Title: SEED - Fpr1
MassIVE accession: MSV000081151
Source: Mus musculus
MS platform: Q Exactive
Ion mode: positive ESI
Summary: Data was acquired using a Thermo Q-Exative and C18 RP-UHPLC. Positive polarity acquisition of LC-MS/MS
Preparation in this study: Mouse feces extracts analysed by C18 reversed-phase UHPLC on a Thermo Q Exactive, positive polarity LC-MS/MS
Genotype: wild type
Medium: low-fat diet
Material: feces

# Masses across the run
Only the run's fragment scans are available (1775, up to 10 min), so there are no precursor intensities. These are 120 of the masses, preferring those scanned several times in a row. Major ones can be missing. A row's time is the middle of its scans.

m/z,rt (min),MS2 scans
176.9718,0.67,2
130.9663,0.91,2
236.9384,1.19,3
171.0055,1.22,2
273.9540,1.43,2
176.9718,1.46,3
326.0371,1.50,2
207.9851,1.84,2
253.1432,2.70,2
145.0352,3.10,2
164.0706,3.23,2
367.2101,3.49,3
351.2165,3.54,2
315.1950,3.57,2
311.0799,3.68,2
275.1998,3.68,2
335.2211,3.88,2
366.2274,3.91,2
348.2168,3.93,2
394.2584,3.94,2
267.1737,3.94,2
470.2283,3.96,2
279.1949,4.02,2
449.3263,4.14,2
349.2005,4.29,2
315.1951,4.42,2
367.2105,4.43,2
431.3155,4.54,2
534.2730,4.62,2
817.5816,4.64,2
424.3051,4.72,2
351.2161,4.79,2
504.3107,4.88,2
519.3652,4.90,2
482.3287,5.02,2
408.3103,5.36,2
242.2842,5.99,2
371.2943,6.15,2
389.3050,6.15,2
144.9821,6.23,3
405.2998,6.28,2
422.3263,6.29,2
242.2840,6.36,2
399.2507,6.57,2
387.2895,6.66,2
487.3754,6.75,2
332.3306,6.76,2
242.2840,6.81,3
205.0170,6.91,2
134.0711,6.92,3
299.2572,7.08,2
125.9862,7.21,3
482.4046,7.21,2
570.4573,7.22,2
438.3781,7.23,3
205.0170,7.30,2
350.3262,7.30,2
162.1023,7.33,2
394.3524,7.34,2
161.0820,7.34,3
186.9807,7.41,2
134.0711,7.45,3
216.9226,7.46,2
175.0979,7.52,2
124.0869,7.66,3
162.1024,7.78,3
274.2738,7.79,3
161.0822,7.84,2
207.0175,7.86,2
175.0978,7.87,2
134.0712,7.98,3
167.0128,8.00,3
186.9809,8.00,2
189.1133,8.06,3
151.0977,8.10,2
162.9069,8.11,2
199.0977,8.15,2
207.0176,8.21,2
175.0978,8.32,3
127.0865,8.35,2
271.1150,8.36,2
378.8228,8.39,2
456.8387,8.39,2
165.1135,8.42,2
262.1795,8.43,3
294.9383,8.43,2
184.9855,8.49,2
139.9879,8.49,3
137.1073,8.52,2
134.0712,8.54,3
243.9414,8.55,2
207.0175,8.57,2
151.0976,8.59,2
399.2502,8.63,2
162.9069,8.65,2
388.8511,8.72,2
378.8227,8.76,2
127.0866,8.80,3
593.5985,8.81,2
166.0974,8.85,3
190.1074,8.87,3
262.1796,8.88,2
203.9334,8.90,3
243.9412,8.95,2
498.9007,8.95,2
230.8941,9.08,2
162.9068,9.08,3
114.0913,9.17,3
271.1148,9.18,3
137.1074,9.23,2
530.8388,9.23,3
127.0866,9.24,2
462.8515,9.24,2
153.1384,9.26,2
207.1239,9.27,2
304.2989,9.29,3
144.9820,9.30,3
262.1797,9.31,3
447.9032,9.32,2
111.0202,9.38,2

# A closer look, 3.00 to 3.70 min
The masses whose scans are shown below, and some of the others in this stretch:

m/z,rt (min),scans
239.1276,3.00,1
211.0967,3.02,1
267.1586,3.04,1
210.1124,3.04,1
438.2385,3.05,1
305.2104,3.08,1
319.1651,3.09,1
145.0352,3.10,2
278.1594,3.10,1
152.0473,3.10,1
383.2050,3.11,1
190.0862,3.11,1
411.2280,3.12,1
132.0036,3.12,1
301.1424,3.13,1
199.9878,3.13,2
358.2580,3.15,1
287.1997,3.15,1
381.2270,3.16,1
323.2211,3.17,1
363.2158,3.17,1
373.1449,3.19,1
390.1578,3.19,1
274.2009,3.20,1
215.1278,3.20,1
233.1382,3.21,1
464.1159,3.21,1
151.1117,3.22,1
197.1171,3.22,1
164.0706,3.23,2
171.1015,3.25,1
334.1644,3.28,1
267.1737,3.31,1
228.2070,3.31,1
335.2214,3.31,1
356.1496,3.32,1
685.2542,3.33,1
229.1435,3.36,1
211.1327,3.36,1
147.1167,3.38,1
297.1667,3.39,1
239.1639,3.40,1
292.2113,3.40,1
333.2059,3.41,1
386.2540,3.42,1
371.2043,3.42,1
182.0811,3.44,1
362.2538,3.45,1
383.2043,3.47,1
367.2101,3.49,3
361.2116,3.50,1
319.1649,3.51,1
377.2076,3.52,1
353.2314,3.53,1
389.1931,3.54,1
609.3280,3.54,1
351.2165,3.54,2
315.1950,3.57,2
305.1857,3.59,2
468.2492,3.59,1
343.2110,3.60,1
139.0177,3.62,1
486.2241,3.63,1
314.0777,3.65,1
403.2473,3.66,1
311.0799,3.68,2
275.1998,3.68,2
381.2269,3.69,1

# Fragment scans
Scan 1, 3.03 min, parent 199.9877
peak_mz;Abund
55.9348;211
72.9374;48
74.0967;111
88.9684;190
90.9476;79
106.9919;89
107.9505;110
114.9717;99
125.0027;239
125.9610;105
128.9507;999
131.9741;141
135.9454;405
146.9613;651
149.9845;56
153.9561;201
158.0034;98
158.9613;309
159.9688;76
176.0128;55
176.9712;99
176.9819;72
Likely inorganic or metal-containing ion. Confidence 0.80.

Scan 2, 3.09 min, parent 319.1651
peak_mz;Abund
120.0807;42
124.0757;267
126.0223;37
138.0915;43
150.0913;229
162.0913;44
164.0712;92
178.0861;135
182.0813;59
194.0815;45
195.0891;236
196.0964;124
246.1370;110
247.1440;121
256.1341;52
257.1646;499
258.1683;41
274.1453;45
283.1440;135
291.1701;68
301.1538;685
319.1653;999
Ion C17H23N2O4+, likely [M+H]+ of C17H22N2O4; structure open. Confidence 0.90.
Annotated peaks: 319.1653 C17H23N2O4+ precursor; 301.1538 C17H21N2O3+ (loss of H2O); 291.1701 C16H23N2O3+ (loss of CO); 283.1440 C17H19N2O2+ (loss of 2 H2O); 257.1646 C16H21N2O+ (loss of CH2O3); 256.1341 C16H18NO2+ (loss of CH5NO2); 247.1440 C14H19N2O2+ (loss of C3H4O2); 246.1370 C14H18N2O2+•; 196.0964 C10H14NO3+; 195.0891 C10H13NO3+•; 194.0815 C10H12NO3+; 182.0813 C9H12NO3+; 178.0861 C10H12NO2+; 164.0712 C9H10NO2+; 162.0913 C10H12NO+; 150.0913 C9H12NO+; 138.0915 C8H12NO+; 124.0757 C7H10NO+; 120.0807 C8H10N+

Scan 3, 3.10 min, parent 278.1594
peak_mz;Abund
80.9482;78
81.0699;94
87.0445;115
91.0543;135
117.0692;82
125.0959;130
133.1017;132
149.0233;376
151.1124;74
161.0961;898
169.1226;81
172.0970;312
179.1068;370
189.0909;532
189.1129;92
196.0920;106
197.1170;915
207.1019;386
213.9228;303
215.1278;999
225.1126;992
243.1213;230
The ion is C12H24NO6+. Confidence 0.94.
Annotated peaks: 225.1126 C12H17O4+ (loss of 2 H2O + NH3); 215.1278 C11H19O4+ (loss of CH5NO2); 207.1019 C12H15O3+; 197.1170 C11H17O3+; 189.1129 C9H17O4+ (loss of C3H7NO2); 189.0909 C12H13O2+; 179.1068 C11H15O2+; 172.0970 C8H14NO3+; 169.1226 C10H17O2+; 161.0961 C11H13O+; 151.1124 C10H15O+; 149.0233 C8H5O3+; 133.1017 C10H13+; 125.0959 C8H13O+; 117.0692 C9H9+; 91.0543 C7H7+; 87.0445 C4H7O2+; 81.0699 C6H9+

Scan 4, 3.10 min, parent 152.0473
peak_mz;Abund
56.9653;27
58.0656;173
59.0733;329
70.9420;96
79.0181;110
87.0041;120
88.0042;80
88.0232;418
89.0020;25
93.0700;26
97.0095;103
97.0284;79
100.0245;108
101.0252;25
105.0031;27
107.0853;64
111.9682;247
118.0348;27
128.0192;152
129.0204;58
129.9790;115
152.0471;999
Best ion formula, uncertain: C6H11KNO+. This ion alone may not settle the call.

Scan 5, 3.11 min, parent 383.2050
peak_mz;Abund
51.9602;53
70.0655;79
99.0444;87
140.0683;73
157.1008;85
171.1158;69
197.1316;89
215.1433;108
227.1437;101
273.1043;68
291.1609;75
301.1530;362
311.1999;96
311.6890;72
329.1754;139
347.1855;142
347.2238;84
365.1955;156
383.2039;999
Neutral losses: H2O to 365.1955. Small ions: 157.1008 C12H13+, 99.0444 C5H7O2+, 70.0655 C4H8N+. Possible markers: 70.0655 (proline immonium).

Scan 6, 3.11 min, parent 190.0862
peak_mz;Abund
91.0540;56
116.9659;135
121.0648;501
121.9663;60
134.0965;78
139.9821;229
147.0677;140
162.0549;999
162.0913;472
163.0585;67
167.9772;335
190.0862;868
Best ion formula, uncertain: C11H12NO2+. Confidence 0.70.
Annotated peaks: 190.0862 C11H12NO2+ precursor; 162.0913 C10H12NO+ (loss of CO); 162.0549 C9H8NO2+ (loss of C2H4); 147.0677 C9H9NO+•; 134.0965 C9H12N+ (loss of C2O2); 121.0648 C8H9O+ (loss of C3H3NO); 91.0540 C7H7+ (loss of C4H5NO2)

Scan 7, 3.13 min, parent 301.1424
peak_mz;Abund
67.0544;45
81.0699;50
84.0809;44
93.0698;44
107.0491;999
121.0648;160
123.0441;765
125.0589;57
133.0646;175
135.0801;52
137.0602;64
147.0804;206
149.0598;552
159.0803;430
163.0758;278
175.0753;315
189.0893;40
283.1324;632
Level 3: related to the [M+H-H2O]+ ion of Enterodiol, OCC(Cc1cccc(O)c1)C(CO)Cc1cccc(O)c1, with +O (+15.9949 Da). That gives C18H21O4+. The link is tentative.
Annotated peaks: 283.1324 C18H19O3+ (loss of H2O); 175.0753 C11H11O2+; 163.0758 C10H11O2+; 159.0803 C11H11O+; 149.0598 C9H9O2+; 147.0804 C10H11O+; 137.0602 C8H9O2+; 135.0801 C9H11O+; 133.0646 C9H9O+; 125.0589 C7H9O2+; 123.0441 C7H7O2+; 121.0648 C8H9O+; 107.0491 C7H7O+

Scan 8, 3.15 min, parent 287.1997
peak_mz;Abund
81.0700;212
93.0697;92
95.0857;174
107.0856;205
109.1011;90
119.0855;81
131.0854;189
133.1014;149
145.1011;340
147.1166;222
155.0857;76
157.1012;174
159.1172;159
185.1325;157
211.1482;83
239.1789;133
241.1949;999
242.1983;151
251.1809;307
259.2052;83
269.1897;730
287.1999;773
The ion is C19H27O2+. Confidence 1.00.
Annotated peaks: 287.1999 C19H27O2+ precursor; 269.1897 C19H25O+ (loss of H2O); 259.2052 C18H27O+ (loss of CO); 241.1949 C18H25+ (loss of CH2O2); 239.1789 C18H23+ (loss of CH4O2); 211.1482 C16H19+ (loss of C3H8O2); 185.1325 C14H17+; 159.1172 C12H15+; 157.1012 C12H13+; 155.0857 C12H11+; 147.1166 C11H15+; 145.1011 C11H13+; 133.1014 C10H13+; 131.0854 C10H11+; 119.0855 C9H11+; 109.1011 C8H13+; 107.0856 C8H11+; 95.0857 C7H11+; 93.0697 C7H9+; 81.0700 C6H9+

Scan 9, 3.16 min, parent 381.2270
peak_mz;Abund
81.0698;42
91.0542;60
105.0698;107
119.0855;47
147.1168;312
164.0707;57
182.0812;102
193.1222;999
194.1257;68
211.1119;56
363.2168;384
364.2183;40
The ion is C21H33O6+. This ion alone may not settle the call. Confidence 0.93.
Annotated peaks: 363.2168 C21H31O5+ (loss of H2O); 193.1222 C12H17O2+; 147.1168 C11H15+; 119.0855 C9H11+; 105.0698 C8H9+; 91.0542 C7H7+; 81.0698 C6H9+

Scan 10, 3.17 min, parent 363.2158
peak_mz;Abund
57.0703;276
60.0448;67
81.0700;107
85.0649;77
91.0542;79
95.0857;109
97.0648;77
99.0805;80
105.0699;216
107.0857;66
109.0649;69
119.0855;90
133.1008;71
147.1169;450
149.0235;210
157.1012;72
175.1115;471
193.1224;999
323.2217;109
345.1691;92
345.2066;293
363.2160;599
The ion is C21H31O5+. Confidence 1.00.
Annotated peaks: 363.2160 C21H31O5+ precursor; 345.2066 C21H29O4+ (loss of H2O); 193.1224 C12H17O2+; 175.1115 C12H15O+; 157.1012 C12H13+; 149.0235 C8H5O3+; 147.1169 C11H15+; 133.1008 C10H13+; 119.0855 C9H11+; 109.0649 C7H9O+; 107.0857 C8H11+; 105.0699 C8H9+; 99.0805 C6H11O+; 97.0648 C6H9O+; 95.0857 C7H11+; 91.0542 C7H7+; 85.0649 C5H9O+; 81.0700 C6H9+; 57.0703 C4H9+

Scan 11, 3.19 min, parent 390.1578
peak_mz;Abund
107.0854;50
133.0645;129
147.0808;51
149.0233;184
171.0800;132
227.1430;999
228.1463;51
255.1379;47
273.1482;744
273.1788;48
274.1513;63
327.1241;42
Best ion formula, uncertain: C17H28NO7S+. Confidence 0.70.
Annotated peaks: 227.1430 C16H19O+; 171.0800 C12H11O+; 149.0233 C8H5O3+; 147.0808 C10H11O+; 133.0645 C9H9O+; 107.0854 C8H11+

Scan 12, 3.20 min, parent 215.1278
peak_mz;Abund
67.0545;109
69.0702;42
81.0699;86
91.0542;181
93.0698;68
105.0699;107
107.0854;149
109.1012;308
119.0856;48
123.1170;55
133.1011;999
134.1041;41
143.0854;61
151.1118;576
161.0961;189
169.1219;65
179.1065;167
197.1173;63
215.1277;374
Formula C11H18O4, ion [M+H]+. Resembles 2-Undecenedioic acid (O=C(O)C=CCCCCCCCC(=O)O) but not peak for peak; possibly an isomer. Lipid shorthand: FA 11:2;O2. Class: Lipids and lipid-like molecules / Fatty Acyls.
Annotated peaks: 215.1277 C11H19O4+ precursor; 151.1118 C10H15O+ (loss of CH2O2 + H2O); 133.1011 C10H13+; 123.1170 C9H15+ (loss of C2H4O4); 109.1012 C8H13+; 107.0854 C8H11+; 105.0699 C8H9+; 93.0698 C7H9+; 91.0542 C7H7+; 81.0699 C6H9+

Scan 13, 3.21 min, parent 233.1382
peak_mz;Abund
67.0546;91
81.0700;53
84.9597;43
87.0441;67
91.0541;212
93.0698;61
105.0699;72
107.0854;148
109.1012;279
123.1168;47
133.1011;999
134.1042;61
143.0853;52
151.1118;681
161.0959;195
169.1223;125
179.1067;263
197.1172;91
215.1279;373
Ion C11H21O5+, likely [M+H]+ of C11H20O5; structure open. Confidence 0.99. Class: Hydroxy acids and derivatives.
Annotated peaks: 215.1279 C11H19O4+ (loss of H2O); 197.1172 C11H17O3+ (loss of 2 H2O); 179.1067 C11H15O2+ (loss of 3 H2O); 169.1223 C10H17O2+ (loss of CH2O2 + H2O); 161.0959 C11H13O+; 151.1118 C10H15O+; 143.0853 C11H11+; 133.1011 C10H13+; 123.1168 C9H15+; 109.1012 C8H13+; 107.0854 C8H11+; 105.0699 C8H9+; 93.0698 C7H9+; 91.0541 C7H7+; 87.0441 C4H7O2+; 81.0700 C6H9+; 67.0546 C5H7+
Possible structures for C11H20O5 [M+H]+ (probability): 3-hydroxyundecanedioic acid, O=C(O)CCCCCCCC(O)CC(=O)O: 0.45; not listed: 0.55

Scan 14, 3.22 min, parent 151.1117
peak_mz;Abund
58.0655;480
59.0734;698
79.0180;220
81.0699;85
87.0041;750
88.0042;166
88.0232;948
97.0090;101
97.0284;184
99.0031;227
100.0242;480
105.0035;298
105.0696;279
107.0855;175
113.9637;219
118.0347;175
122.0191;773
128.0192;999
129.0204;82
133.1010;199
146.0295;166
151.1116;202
The ion is C10H15O+. This ion alone may not settle the call. Some main peaks are unassigned, so the spectrum may be mixed.

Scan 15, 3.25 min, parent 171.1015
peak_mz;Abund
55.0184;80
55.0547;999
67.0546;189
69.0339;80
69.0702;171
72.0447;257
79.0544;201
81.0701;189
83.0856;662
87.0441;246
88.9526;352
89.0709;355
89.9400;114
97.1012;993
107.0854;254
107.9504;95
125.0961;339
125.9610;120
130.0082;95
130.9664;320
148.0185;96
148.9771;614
The ion is C9H15O3+. Confidence 1.00. Class: Lactones.
Annotated peaks: 125.0961 C8H13O+ (loss of CH2O2); 107.0854 C8H11+ (loss of CH2O2 + H2O); 97.1012 C7H13+ (loss of C2H2O3); 87.0441 C4H7O2+ (loss of C5H8O); 83.0856 C6H11+ (loss of C3H4O3); 81.0701 C6H9+ (loss of C3H6O3); 79.0544 C6H7+ (loss of C3H8O3); 69.0702 C5H9+; 69.0339 C4H5O+; 67.0546 C5H7+; 55.0547 C4H7+; 55.0184 C3H3O+

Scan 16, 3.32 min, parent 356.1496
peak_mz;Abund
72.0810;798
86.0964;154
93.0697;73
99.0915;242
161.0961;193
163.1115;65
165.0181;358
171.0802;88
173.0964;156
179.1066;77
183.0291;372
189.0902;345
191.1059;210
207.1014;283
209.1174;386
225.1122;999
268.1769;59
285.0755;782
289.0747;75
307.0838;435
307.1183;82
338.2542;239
Ranked ion formulas (unconfirmed): C20H22NO5+ 0.54. The first would be C20H21NO5 as [M+H]+. If C20H22NO5+: assigned product ions: 285.0755 C16H13O5+, 225.1122 C12H17O4+, 209.1174 C12H17O3+, 207.1014 C12H15O3+, 191.1059 C12H15O2+, 189.0902 C12H13O2+, 183.0291 C8H7O5+, 179.1066 C11H15O2+, 173.0964 C12H13O+, 171.0802 C12H11O+, 165.0181 C8H5O4+, 163.1115 C11H15O+, 161.0961 C11H13O+, 93.0697 C7H9+, 86.0964 C5H12N+, 72.0810 C4H10N+.

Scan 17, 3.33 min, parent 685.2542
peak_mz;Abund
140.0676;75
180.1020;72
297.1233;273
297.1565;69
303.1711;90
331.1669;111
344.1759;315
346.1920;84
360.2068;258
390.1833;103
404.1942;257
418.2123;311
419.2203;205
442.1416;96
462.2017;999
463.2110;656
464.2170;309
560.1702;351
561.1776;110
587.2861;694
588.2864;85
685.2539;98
Ion C33H41N4O10S+, likely [M+H]+ of C33H40N4O10S; structure open. Confidence 0.76. Class: Tetrapyrroles and derivatives.
Annotated peaks: 685.2539 C33H41N4O10S+ precursor; 587.2861 C33H39N4O6+ (loss of H2O4S); 560.1702 C26H30N3O9S+; 462.2017 C26H28N3O5+; 418.2123 C25H28N3O3+; 390.1833 C25H26O4+•; 360.2068 C23H26N3O+; 344.1759 C22H22N3O+; 331.1669 C21H21N3O+•; 303.1711 C17H23N2O3+; 297.1565 C13H21N4O4+; 180.1020 C10H14NO2+
Possible structures for C33H40N4O10S [M+H]+ (probability): CCC1=C(C)C(=CC2=NC(=Cc3[nH]c(CC4NC(=O)C(C)=C4C(C)OS(=O)(=O)O)c(C)c3CCC(=O)O)C(CCC(=O)O)=C2C)NC1=O (in silico): 0.10; not listed: 0.90

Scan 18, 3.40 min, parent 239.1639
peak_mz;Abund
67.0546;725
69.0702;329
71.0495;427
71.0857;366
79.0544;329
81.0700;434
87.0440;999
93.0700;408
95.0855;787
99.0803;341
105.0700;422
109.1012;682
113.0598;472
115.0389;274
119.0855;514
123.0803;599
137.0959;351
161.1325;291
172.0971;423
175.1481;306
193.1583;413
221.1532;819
The ion is C14H23O3+. Confidence 1.00.
Annotated peaks: 221.1532 C14H21O2+ (loss of H2O); 193.1583 C13H21O+ (loss of CH2O2); 175.1481 C13H19+ (loss of CH2O2 + H2O); 161.1325 C12H17+ (loss of C2H6O3); 137.0959 C9H13O+; 123.0803 C8H11O+; 119.0855 C9H11+; 115.0389 C5H7O3+; 113.0598 C6H9O2+; 109.1012 C8H13+; 105.0700 C8H9+; 99.0803 C6H11O+; 95.0855 C7H11+; 93.0700 C7H9+; 87.0440 C4H7O2+; 81.0700 C6H9+; 79.0544 C6H7+; 71.0857 C5H11+; 71.0495 C4H7O+; 69.0702 C5H9+; 67.0546 C5H7+

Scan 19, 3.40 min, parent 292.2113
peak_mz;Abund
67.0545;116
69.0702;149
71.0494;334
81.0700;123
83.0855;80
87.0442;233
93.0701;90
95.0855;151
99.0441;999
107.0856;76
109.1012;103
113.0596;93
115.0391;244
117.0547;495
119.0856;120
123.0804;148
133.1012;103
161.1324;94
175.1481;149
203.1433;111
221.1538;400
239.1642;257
A weak lead: FA 14:1;O3, C14H26O5, [M+NH4]+. Confidence 0.72.
Annotated peaks: 239.1642 C14H23O3+ (loss of 2 H2O + NH3); 221.1538 C14H21O2+; 203.1433 C14H19O+; 175.1481 C13H19+; 161.1324 C12H17+; 133.1012 C10H13+; 123.0804 C8H11O+; 119.0856 C9H11+; 117.0547 C5H9O3+; 115.0391 C5H7O3+; 113.0596 C6H9O2+; 109.1012 C8H13+; 107.0856 C8H11+; 99.0441 C5H7O2+; 95.0855 C7H11+; 93.0701 C7H9+; 87.0442 C4H7O2+; 83.0855 C6H11+; 81.0700 C6H9+; 71.0494 C4H7O+; 69.0702 C5H9+; 67.0545 C5H7+

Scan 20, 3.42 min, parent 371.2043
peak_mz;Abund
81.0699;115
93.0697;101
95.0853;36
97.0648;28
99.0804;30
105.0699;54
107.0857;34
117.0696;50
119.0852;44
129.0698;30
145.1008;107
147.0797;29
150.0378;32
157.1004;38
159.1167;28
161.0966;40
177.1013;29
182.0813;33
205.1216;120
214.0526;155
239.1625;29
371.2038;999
Neutral losses: C5H8O4 to 239.1625. Small ions: 159.1167 C12H15+, 145.1008 C11H13+, 129.0698 C10H9+, 119.0852 C9H11+, 117.0696 C9H9+, 107.0857 C8H11+, 105.0699 C8H9+, 99.0804 C6H11O+, 97.0648 C6H9O+, 95.0853 C7H11+, 93.0697 C7H9+, 81.0699 C6H9+.

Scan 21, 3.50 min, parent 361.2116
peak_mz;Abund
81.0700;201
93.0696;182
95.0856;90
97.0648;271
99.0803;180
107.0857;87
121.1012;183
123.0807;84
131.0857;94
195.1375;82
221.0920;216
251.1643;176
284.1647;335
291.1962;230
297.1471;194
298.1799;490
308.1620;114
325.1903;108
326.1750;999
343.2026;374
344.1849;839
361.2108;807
The ion is C20H29N2O4+. Confidence 0.99.
Annotated peaks: 361.2108 C20H29N2O4+ precursor; 344.1849 C20H26NO4+ (loss of NH3); 343.2026 C20H27N2O3+ (loss of H2O); 326.1750 C20H24NO3+ (loss of H2O + NH3); 325.1903 C20H25N2O2+ (loss of 2 H2O); 298.1799 C19H24NO2+ (loss of CH5NO2); 291.1962 C18H27O3+ (loss of C2H2N2O); 284.1647 C18H22NO2+ (loss of C2H7NO2); 251.1643 C15H23O3+; 221.0920 C11H13N2O3+; 195.1375 C12H19O2+; 131.0857 C10H11+; 123.0807 C8H11O+; 121.1012 C9H13+; 107.0857 C8H11+; 99.0803 C6H11O+; 97.0648 C6H9O+; 95.0856 C7H11+; 93.0696 C7H9+; 81.0700 C6H9+

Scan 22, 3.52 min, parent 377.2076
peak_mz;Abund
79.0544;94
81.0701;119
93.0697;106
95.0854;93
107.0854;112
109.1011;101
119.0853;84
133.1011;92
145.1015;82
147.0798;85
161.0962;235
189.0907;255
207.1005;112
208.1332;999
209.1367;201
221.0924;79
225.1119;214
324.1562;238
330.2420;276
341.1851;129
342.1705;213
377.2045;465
Best ion formula, uncertain: C20H29N2O5+. A better scan would help confirm this. Confidence 0.77.
Annotated peaks: 377.2045 C20H29N2O5+ precursor; 342.1705 C20H24NO4+ (loss of H2O + NH3); 341.1851 C20H25N2O3+ (loss of 2 H2O); 225.1119 C12H17O4+; 221.0924 C11H13N2O3+; 208.1332 C12H18NO2+; 189.0907 C12H13O2+; 161.0962 C11H13O+; 147.0798 C10H11O+; 145.1015 C11H13+; 133.1011 C10H13+; 119.0853 C9H11+; 109.1011 C8H13+; 107.0854 C8H11+; 95.0854 C7H11+; 93.0697 C7H9+; 81.0701 C6H9+; 79.0544 C6H7+

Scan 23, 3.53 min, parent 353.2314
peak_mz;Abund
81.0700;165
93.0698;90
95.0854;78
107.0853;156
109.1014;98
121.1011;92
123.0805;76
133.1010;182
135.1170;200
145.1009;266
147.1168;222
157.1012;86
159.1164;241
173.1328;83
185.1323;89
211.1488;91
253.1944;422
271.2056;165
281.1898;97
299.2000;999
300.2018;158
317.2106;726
Ion C20H33O5+, likely [M+H]+ of C20H32O5; structure open. Confidence 0.96.
Annotated peaks: 317.2106 C20H29O3+ (loss of 2 H2O); 299.2000 C20H27O2+ (loss of 3 H2O); 281.1898 C20H25O+; 271.2056 C19H27O+; 253.1944 C19H25+; 185.1323 C14H17+; 173.1328 C13H17+; 159.1164 C12H15+; 157.1012 C12H13+; 147.1168 C11H15+; 145.1009 C11H13+; 135.1170 C10H15+; 133.1010 C10H13+; 123.0805 C8H11O+; 121.1011 C9H13+; 109.1014 C8H13+; 107.0853 C8H11+; 95.0854 C7H11+; 93.0698 C7H9+; 81.0700 C6H9+

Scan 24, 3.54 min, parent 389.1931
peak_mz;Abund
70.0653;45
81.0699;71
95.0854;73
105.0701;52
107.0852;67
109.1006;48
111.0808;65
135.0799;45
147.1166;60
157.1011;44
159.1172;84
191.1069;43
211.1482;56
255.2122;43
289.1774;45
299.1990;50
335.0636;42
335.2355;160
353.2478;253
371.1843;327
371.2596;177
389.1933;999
Small ions: 159.1172 C12H15+, 157.1011 C12H13+, 147.1166 C11H15+, 111.0808 C7H11O+, 107.0852 C8H11+, 105.0701 C8H9+, 95.0854 C7H11+, 81.0699 C6H9+, 70.0653 C4H8N+.

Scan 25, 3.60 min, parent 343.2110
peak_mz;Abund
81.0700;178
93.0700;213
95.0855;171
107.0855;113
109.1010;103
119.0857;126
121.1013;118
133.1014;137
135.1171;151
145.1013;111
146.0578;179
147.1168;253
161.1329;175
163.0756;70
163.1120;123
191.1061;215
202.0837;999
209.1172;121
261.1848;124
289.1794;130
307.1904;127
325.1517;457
Best ion formula, uncertain: C18H31O6+. Confidence 0.56.
Annotated peaks: 307.1904 C18H27O4+ (loss of 2 H2O); 289.1794 C18H25O3+ (loss of 3 H2O); 261.1848 C17H25O2+; 209.1172 C12H17O3+; 163.1120 C11H15O+; 163.0756 C10H11O2+; 161.1329 C12H17+; 147.1168 C11H15+; 145.1013 C11H13+; 135.1171 C10H15+; 133.1014 C10H13+; 121.1013 C9H13+; 119.0857 C9H11+; 109.1010 C8H13+; 107.0855 C8H11+; 95.0855 C7H11+; 93.0700 C7H9+; 81.0700 C6H9+

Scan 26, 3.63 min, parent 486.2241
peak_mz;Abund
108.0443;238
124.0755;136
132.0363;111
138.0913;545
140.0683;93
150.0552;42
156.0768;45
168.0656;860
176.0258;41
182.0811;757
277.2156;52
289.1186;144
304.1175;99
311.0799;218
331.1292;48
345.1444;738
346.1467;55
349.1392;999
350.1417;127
Small ions: 168.0656 C8H10NO3+, 138.0913 C8H12NO+, 124.0755 C7H10NO+, 108.0443 C6H6NO+.

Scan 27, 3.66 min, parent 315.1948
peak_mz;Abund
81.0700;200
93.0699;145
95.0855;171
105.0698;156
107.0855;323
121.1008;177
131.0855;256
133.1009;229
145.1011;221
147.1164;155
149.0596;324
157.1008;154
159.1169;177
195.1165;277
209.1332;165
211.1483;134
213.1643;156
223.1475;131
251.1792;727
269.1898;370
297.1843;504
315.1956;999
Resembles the [M+H-H2O]+ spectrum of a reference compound (CC1(C(=O)O)CCCC2(C)C1CCC13CC(CCC21)C1(CO)OC31, m/z 317.2111); the precursor differs by -H2. Ion formula C20H27O3+. The link is tentative.
Annotated peaks: 315.1956 C20H27O3+ precursor; 297.1843 C20H25O2+ (loss of H2O); 269.1898 C19H25O+ (loss of CH2O2); 251.1792 C19H23+ (loss of CH2O2 + H2O); 223.1475 C17H19+ (loss of C3H8O3); 213.1643 C16H21+; 211.1483 C16H19+; 209.1332 C16H17+; 195.1165 C15H15+; 159.1169 C12H15+; 157.1008 C12H13+; 147.1164 C11H15+; 145.1011 C11H13+; 133.1009 C10H13+; 131.0855 C10H11+; 121.1008 C9H13+; 107.0855 C8H11+; 105.0698 C8H9+; 95.0855 C7H11+; 93.0699 C7H9+; 81.0700 C6H9+

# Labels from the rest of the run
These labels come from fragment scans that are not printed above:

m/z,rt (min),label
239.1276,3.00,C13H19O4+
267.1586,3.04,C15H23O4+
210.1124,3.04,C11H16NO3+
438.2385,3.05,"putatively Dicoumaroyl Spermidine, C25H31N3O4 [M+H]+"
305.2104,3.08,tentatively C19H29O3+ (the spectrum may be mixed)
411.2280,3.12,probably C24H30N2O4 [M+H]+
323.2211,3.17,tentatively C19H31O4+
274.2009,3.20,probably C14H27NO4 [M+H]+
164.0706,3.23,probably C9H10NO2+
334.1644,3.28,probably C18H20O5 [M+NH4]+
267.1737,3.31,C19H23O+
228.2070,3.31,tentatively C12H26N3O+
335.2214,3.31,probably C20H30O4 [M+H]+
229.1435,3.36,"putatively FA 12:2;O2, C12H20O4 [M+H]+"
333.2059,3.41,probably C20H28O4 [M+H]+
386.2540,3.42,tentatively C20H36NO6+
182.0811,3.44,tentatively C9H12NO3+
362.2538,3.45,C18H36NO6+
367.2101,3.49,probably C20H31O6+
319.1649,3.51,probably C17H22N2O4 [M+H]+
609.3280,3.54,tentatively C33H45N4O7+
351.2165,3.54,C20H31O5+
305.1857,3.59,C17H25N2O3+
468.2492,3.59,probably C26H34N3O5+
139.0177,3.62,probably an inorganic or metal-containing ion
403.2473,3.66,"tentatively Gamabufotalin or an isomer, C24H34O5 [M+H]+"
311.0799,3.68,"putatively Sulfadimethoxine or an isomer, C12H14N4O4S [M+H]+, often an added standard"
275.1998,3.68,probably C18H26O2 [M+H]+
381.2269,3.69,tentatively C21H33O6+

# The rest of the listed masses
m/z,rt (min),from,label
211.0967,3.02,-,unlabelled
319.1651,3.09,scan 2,probably C17H22N2O4 [M+H]+
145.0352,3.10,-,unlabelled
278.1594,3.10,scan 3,C12H24NO6+
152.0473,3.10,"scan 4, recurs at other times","tentatively C6H11KNO+ (perhaps background, or a peak's tail)"
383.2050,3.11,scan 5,unlabelled
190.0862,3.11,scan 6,tentatively C11H12NO2+
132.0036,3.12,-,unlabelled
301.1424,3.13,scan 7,C18H21O4+
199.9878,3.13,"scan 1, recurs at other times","probably an inorganic or metal-containing ion (perhaps background, or a peak's tail)"
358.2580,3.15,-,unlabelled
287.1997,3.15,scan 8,C19H27O2+
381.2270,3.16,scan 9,probably C21H33O6+
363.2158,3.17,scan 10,C21H31O5+
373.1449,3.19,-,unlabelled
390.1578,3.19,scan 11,tentatively C17H28NO7S+
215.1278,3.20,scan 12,"tentatively 2-Undecenedioic acid or an isomer, C11H18O4 [M+H]+"
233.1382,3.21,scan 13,probably C11H20O5 [M+H]+
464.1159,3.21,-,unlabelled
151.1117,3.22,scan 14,probably C10H15O+ (the spectrum may be mixed)
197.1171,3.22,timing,probably [M+H-H2O]+ of the molecule that gives 215.1278 (tentatively 2-Undecenedioic acid or an isomer)
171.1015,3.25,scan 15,C9H15O3+
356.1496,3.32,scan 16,unlabelled
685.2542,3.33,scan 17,probably C33H40N4O10S [M+H]+
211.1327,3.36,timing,probably [M+H-H2O]+ of the molecule that gives 229.1435 (putatively FA 12:2;O2)
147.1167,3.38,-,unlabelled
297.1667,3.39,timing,probably [M+Na]+ of the molecule that gives 292.2113 (tentatively FA 14:1;O3)
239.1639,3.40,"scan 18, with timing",probably [M+H-2H2O]+ of the molecule that gives 292.2113 (tentatively FA 14:1;O3)
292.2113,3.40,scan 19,"tentatively FA 14:1;O3, C14H26O5 [M+NH4]+"
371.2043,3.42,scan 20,unlabelled
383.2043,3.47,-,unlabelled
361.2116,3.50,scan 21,C20H29N2O4+
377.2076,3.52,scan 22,tentatively C20H29N2O5+
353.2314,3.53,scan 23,probably C20H32O5 [M+H]+
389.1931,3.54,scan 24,unlabelled
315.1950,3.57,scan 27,C20H27O3+
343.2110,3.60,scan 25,tentatively C18H31O6+
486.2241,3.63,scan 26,unlabelled
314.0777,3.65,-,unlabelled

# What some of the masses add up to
- At 3.20 min, 2 masses probably come from one molecule, tentatively 2-Undecenedioic acid or an isomer (C11H18O4): 215.1278 [M+H]+ and 197.1171 [M+H-H2O]+.
- At 3.36 min, 2 masses probably come from one molecule, putatively FA 12:2;O2 (C12H20O4): 229.1435 [M+H]+ and 211.1327 [M+H-H2O]+.
- At 3.40 min, 3 masses probably come from one molecule, tentatively FA 14:1;O3 (C14H26O5): 292.2113 [M+NH4]+, 297.1667 [M+Na]+ and 239.1639 [M+H-2H2O]+.